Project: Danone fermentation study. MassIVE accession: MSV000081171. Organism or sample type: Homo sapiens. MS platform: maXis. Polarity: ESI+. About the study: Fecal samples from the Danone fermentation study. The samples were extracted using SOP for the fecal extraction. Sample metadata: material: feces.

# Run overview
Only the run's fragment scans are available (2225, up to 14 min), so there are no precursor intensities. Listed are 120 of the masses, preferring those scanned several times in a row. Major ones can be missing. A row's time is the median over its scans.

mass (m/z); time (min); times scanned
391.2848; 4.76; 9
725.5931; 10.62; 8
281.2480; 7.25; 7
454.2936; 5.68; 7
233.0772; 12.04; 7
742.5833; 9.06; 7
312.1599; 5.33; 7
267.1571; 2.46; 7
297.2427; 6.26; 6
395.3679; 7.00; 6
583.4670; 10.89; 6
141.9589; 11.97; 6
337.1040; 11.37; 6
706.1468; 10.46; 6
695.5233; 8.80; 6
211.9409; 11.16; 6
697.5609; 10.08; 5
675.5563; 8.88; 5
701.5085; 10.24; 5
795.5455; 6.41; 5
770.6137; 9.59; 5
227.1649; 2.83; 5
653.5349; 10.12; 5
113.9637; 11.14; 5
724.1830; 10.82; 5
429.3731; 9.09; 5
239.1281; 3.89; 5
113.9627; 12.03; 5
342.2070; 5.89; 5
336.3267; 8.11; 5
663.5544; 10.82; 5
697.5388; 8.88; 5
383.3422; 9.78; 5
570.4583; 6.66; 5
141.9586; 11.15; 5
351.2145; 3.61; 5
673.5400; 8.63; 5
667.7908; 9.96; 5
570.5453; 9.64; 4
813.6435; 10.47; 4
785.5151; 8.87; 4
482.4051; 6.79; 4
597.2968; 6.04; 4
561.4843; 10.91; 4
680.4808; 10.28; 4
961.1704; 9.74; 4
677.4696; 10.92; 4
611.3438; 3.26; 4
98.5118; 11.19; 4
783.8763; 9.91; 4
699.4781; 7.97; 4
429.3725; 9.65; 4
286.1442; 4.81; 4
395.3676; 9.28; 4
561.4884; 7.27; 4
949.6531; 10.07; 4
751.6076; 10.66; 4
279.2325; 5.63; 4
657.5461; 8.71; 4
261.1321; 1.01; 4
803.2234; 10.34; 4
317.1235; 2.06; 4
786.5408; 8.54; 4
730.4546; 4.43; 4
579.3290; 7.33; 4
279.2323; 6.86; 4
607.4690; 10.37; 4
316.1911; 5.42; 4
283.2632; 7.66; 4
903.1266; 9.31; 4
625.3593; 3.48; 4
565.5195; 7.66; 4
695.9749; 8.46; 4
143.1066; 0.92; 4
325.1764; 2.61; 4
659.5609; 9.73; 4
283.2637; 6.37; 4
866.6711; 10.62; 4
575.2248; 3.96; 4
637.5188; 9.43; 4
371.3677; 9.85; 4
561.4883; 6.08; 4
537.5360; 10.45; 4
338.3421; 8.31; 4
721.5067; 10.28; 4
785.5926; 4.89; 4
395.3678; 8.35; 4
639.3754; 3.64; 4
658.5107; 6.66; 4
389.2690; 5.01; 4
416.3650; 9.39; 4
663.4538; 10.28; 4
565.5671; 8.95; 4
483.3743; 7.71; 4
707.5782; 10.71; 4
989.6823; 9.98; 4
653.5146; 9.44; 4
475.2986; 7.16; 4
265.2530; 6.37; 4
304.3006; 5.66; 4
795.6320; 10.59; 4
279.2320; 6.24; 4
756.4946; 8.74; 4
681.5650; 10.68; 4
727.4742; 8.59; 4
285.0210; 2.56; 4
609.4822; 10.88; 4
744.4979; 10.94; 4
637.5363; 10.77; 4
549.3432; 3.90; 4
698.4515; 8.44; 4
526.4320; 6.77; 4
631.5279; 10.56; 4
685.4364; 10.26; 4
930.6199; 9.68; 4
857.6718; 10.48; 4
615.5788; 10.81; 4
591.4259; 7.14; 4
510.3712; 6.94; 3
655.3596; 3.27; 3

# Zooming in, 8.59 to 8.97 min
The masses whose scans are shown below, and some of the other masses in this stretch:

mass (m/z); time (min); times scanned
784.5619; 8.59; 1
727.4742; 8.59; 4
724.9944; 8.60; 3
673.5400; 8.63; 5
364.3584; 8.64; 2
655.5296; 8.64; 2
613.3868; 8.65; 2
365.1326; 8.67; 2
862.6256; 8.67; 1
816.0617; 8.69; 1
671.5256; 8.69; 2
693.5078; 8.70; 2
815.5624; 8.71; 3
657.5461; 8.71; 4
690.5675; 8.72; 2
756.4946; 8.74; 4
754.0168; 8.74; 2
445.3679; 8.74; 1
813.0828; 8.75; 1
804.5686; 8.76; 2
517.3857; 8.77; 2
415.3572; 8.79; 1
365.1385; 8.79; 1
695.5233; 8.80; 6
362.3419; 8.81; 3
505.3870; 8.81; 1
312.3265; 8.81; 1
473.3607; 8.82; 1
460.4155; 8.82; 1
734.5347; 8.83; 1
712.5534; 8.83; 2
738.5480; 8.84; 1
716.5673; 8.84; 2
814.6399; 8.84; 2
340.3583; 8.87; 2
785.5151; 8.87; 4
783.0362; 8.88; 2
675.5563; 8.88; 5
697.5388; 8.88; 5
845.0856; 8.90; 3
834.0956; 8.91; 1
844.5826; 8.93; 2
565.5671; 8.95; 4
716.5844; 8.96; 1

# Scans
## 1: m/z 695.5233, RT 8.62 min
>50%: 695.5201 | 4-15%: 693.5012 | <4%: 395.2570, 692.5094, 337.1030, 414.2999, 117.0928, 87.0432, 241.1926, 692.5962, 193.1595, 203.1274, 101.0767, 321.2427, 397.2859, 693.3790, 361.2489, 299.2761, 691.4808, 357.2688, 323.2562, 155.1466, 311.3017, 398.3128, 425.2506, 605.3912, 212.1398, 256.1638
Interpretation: Ion formula probably C42H72NaO6+. Another ion of the same compound would help confirm this.

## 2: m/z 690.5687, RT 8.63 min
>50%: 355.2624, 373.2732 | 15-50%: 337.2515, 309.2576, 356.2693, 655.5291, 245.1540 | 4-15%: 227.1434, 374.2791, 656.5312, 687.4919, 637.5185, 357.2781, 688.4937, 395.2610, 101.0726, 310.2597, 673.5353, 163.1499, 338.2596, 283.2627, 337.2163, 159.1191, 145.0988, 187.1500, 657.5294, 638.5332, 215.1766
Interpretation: Ion formula probably C42H76NO6+. This scan alone may not settle the call.
Assigned peaks:
- 655.5291 = C42H71O5+ loss of H2O + NH3
- 637.5185 = C42H69O4+ loss of 2 H2O + NH3
- 373.2732 = C24H37O3+
- 357.2781 = C24H37O2+
- 355.2624 = C24H35O2+
- 337.2163 = C23H29O2+
- 309.2576 = C23H33+
- 283.2627 = C18H35O2+
- 245.1540 = C16H21O2+
- 227.1434 = C16H19O+

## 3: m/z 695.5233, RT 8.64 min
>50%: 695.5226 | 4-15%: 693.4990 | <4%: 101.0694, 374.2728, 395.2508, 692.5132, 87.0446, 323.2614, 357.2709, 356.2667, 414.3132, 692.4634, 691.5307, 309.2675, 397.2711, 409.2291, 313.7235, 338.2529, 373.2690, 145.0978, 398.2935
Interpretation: Ion formula C42H72NaO6+; adduct and structure open. Another ion of the same compound would help confirm this.

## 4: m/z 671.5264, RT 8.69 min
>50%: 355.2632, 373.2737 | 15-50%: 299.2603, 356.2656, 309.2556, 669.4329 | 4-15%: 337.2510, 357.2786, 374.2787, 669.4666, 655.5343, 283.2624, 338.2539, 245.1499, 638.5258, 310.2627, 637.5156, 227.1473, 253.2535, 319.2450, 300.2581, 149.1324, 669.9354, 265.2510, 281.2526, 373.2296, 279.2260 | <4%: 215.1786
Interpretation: Ion formula C42H71O6+; adduct and structure open. This scan alone may not settle the call.
Assigned peaks:
- 373.2737 = C24H37O3+
- 357.2786 = C24H37O2+
- 355.2632 = C24H35O2+
- 253.2535 = C17H33O+
- 149.1324 = C11H17+

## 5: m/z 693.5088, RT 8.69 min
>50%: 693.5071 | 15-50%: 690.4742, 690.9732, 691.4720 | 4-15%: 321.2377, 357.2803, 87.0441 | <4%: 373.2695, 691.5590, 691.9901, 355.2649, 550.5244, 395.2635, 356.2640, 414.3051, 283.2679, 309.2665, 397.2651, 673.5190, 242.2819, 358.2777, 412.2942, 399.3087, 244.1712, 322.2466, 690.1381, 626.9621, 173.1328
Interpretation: Ion formula C42H70NaO6+; adduct and structure open. Another ion of the same compound would help confirm this.

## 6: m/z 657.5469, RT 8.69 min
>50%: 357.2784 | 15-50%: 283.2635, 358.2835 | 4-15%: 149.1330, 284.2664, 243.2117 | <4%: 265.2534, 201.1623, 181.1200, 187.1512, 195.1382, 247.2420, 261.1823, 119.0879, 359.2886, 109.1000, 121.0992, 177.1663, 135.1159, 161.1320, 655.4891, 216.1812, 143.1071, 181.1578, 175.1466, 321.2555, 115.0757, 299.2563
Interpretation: Ion C42H73O5+, likely [M+H]+ of C42H72O5; structure open. Class: Steroids and steroid derivatives.
Assigned peaks:
- 357.2784 = C24H37O2+
- 283.2635 = C18H35O2+
- 243.2117 = C18H27+
- 149.1330 = C11H17+

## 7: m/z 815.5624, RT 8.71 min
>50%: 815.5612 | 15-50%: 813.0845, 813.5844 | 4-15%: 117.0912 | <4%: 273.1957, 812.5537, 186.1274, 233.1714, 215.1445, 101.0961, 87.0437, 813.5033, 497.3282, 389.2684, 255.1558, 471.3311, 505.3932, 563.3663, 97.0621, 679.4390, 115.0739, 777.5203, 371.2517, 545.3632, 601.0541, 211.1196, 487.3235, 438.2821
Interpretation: Small ions: 117.0912 C6H13O2+, 101.0961 C6H13O+, 87.0437 C4H7O2+.

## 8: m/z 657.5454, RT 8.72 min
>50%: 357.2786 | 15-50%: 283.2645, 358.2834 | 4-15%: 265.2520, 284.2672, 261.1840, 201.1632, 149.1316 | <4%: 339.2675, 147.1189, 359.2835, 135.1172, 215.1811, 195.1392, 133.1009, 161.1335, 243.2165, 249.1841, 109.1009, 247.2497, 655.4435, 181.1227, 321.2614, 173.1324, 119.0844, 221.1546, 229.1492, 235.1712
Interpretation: Ion C42H73O5+, likely [M+H]+ of C42H72O5; structure open. Class: Steroids and steroid derivatives.
Assigned peaks:
- 357.2786 = C24H37O2+
- 265.2520 = C18H33O+
- 201.1632 = C15H21+

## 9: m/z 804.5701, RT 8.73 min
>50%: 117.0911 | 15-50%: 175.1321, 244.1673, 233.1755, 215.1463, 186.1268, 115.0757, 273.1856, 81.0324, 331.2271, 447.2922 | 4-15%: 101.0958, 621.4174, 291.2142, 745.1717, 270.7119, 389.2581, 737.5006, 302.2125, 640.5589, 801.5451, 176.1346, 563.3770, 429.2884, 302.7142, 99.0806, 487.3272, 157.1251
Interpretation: Small ions: 117.0911 C6H13O2+, 115.0757 C6H11O2+, 101.0958 C6H13O+, 99.0806 C6H11O+.

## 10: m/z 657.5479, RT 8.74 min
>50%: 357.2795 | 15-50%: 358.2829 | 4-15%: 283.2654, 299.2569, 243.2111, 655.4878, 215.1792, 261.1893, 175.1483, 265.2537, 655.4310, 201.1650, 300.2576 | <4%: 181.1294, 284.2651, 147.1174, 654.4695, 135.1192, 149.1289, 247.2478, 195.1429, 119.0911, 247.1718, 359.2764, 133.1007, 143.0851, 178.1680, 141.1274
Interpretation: Ion C42H73O5+, likely [M+H]+ of C42H72O5; structure open. Class: Steroids and steroid derivatives. This scan alone may not settle the call.
Assigned peaks:
- 357.2795 = C24H37O2+
- 265.2537 = C18H33O+
- 243.2111 = C18H27+
- 215.1792 = C16H23+
- 175.1483 = C13H19+
Candidates for C42H72O5 [M+H]+, with the chance of each:
- CCCCCCCCC=CCCCCCCCC(=O)OC1CCC2(C)C(CCC3C2CC(O)C2(C)C(C(C)CCC(=O)O)CCC32)C1, p=0.20
- CCCCCCCCC=CCCCCCCCC(=O)OC1CCC2(C)C(C1)CC(O)C1C2CCC2(C)C(C(C)CCC(=O)O)CCC12 (in silico), p=0.06
- CCCCCCCCC=CCCCCCCCC(=O)OC1CC2CC(O)CCC2(C)C2CCC3(C)C(C(C)CCC(=O)O)CCC3C12, p=0.03
- not listed, p=0.71

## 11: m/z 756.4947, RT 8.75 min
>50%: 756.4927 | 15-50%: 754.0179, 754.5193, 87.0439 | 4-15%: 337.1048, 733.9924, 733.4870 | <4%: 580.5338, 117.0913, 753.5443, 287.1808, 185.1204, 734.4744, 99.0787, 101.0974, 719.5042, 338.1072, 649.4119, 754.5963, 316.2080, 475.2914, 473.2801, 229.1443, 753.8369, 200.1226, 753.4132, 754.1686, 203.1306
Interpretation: Small ions: 117.0913 C6H13O2+, 87.0439 C4H7O2+.

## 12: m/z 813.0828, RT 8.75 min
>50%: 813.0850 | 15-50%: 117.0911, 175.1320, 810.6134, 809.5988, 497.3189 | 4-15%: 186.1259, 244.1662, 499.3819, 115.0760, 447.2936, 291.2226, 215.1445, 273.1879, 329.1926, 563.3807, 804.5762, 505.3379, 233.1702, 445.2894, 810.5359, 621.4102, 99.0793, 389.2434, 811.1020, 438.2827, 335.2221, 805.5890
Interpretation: Small ions: 117.0911 C6H13O2+, 115.0760 C6H11O2+.

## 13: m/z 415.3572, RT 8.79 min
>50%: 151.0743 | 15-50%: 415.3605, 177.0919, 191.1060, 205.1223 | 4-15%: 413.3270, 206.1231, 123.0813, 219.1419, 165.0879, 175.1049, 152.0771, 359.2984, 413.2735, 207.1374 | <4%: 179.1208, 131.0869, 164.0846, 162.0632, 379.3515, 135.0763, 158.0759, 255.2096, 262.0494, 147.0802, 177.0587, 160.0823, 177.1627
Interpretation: Ion formula probably C28H47O2+. This scan alone may not settle the call.

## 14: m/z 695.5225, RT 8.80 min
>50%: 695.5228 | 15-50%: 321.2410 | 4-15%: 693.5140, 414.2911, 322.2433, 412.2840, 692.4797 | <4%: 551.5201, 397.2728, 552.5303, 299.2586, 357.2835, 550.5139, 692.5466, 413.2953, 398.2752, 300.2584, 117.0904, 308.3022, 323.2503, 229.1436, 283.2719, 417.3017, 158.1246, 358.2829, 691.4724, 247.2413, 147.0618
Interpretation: Ion formula probably C42H72NaO6+. Another ion of the same compound would help confirm this.

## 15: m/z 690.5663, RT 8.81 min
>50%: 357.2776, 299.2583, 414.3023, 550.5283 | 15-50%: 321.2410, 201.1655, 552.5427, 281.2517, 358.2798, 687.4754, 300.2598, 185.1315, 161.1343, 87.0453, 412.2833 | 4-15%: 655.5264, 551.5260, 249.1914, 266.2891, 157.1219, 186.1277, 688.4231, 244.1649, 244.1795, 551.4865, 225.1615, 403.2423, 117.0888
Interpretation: Ion formula probably C42H76NO6+. This scan alone may not settle the call.

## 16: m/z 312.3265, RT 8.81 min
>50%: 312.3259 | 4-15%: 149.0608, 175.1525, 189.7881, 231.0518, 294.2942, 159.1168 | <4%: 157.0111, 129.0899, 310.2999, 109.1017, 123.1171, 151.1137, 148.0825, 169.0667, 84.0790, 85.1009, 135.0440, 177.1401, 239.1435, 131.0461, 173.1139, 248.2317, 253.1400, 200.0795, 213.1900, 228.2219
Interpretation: Ion formula probably C20H42NO+. This scan alone may not settle the call.

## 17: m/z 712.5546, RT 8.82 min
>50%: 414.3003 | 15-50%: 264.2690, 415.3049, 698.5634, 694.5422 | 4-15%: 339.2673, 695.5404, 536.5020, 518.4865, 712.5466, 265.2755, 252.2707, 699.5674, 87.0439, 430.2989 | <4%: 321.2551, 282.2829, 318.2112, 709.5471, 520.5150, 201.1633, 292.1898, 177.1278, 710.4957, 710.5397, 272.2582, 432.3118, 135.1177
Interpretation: Ion formula probably C44H74NO6+. This scan alone may not settle the call.
Assigned peaks:
- 694.5422 = C44H72NO5+ loss of H2O
- 414.3003 = C26H40NO3+
- 264.2690 = C18H34N+
- 87.0439 = C4H7O2+
Candidates for C44H73NO6 [M+H]+, with the chance of each:
- CCCCCC=CCC=CCCCCCCCC(=O)OC1CCC2(C)C(CCC3C2CC(O)C2(C)C(C(C)CCC(=O)NCC(=O)O)CCC32)C1, p=0.24
- not listed, p=0.76

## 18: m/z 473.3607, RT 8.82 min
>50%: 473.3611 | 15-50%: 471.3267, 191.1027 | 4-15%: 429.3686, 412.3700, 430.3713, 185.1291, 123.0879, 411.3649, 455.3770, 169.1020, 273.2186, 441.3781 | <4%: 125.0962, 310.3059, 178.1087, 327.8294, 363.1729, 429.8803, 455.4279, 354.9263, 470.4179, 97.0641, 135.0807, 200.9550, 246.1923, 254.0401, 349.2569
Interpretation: Ion formula probably C30H49O4+. This scan alone may not settle the call.

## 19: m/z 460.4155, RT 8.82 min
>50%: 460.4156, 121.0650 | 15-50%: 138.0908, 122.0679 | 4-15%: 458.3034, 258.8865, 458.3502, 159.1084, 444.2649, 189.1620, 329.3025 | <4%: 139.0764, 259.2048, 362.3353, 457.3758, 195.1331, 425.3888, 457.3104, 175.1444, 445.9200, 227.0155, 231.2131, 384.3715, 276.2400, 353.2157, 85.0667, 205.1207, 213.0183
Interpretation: [M+H]+ of C30H53NO2; a weak lead is N-Docosanoyltyramine, CCCCCCCCCCCCCCCCCCCCCC(=O)NCCc1ccc(O)cc1 or something close to it.
Assigned peaks:
- 460.4156 = C30H54NO2+ (precursor)
- 139.0764 = C8H11O2+
- 138.0908 = C8H12NO+
- 121.0650 = C8H9O+
Candidates for C30H53NO2 [M+H]+, with the chance of each:
- N-Docosanoyltyramine, CCCCCCCCCCCCCCCCCCCCCC(=O)NCCc1ccc(O)cc1, p=0.43
- N-[(4-methoxyphenyl)methyl]docosanamide, CCCCCCCCCCCCCCCCCCCCCC(=O)NCc1ccc(OC)cc1, p=0.03
- not listed, p=0.54

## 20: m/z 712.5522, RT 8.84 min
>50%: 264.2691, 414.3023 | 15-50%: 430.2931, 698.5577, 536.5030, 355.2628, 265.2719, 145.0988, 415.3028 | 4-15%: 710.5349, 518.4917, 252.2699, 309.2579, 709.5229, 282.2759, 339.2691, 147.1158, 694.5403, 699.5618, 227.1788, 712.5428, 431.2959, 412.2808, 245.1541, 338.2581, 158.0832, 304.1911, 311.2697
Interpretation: Ion formula C44H74NO6+; adduct and structure open. This scan alone may not settle the call.

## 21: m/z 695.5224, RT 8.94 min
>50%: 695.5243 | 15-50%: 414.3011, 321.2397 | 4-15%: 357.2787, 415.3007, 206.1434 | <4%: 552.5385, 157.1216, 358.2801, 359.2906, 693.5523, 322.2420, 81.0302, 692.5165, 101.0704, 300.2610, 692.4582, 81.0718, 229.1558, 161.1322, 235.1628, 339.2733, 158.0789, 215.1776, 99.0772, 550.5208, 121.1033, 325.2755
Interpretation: Small ions: 161.1322 C12H17+.

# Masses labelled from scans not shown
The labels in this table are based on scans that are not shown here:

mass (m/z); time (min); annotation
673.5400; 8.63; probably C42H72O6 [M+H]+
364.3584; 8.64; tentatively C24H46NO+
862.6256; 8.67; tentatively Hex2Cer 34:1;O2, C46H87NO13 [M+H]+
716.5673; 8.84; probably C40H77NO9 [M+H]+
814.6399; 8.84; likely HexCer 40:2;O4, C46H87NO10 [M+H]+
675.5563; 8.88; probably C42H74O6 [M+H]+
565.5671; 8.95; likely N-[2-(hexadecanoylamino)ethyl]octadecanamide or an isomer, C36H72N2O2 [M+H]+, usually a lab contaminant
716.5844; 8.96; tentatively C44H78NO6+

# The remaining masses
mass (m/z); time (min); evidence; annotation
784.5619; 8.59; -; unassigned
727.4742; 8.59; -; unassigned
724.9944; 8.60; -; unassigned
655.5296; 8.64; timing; probably [M+H-H2O]+ of the molecule that gives 673.5400 (C42H72O6)
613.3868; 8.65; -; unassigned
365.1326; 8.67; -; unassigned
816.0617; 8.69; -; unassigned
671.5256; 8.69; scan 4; probably C42H71O6+
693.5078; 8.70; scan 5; probably C42H70NaO6+
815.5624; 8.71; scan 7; unassigned
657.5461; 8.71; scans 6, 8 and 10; probably C42H72O5 [M+H]+
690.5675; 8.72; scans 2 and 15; tentatively C42H76NO6+
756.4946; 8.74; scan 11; unassigned
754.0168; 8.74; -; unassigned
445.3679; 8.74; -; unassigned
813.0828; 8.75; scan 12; unassigned
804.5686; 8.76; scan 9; unassigned
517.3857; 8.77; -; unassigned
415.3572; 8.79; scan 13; tentatively C28H47O2+
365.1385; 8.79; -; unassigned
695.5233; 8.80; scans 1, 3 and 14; tentatively C42H72NaO6+
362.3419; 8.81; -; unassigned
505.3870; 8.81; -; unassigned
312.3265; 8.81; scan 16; tentatively C20H42NO+
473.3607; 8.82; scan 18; tentatively C30H49O4+
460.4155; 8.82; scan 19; tentatively N-Docosanoyltyramine or an isomer, C30H53NO2 [M+H]+
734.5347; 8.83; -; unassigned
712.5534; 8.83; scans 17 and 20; tentatively C44H74NO6+
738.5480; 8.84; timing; probably [M+Na]+ of the molecule that gives 716.5673 (C40H77NO9)
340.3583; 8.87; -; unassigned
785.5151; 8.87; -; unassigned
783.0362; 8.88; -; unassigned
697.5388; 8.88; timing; probably [M+Na]+ of the molecule that gives 675.5563 (C42H74O6)
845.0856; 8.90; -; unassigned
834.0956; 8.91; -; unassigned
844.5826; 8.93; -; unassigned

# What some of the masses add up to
- At 8.63 min, 2 masses probably come from one molecule, C42H72O6: 673.5400 [M+H]+ and 655.5296 [M+H-H2O]+.
- At 8.84 min, 2 masses probably come from one molecule, C40H77NO9: 716.5673 [M+H]+ and 738.5480 [M+Na]+.
- At 8.88 min, 2 masses probably come from one molecule, C42H74O6: 675.5563 [M+H]+ and 697.5388 [M+Na]+.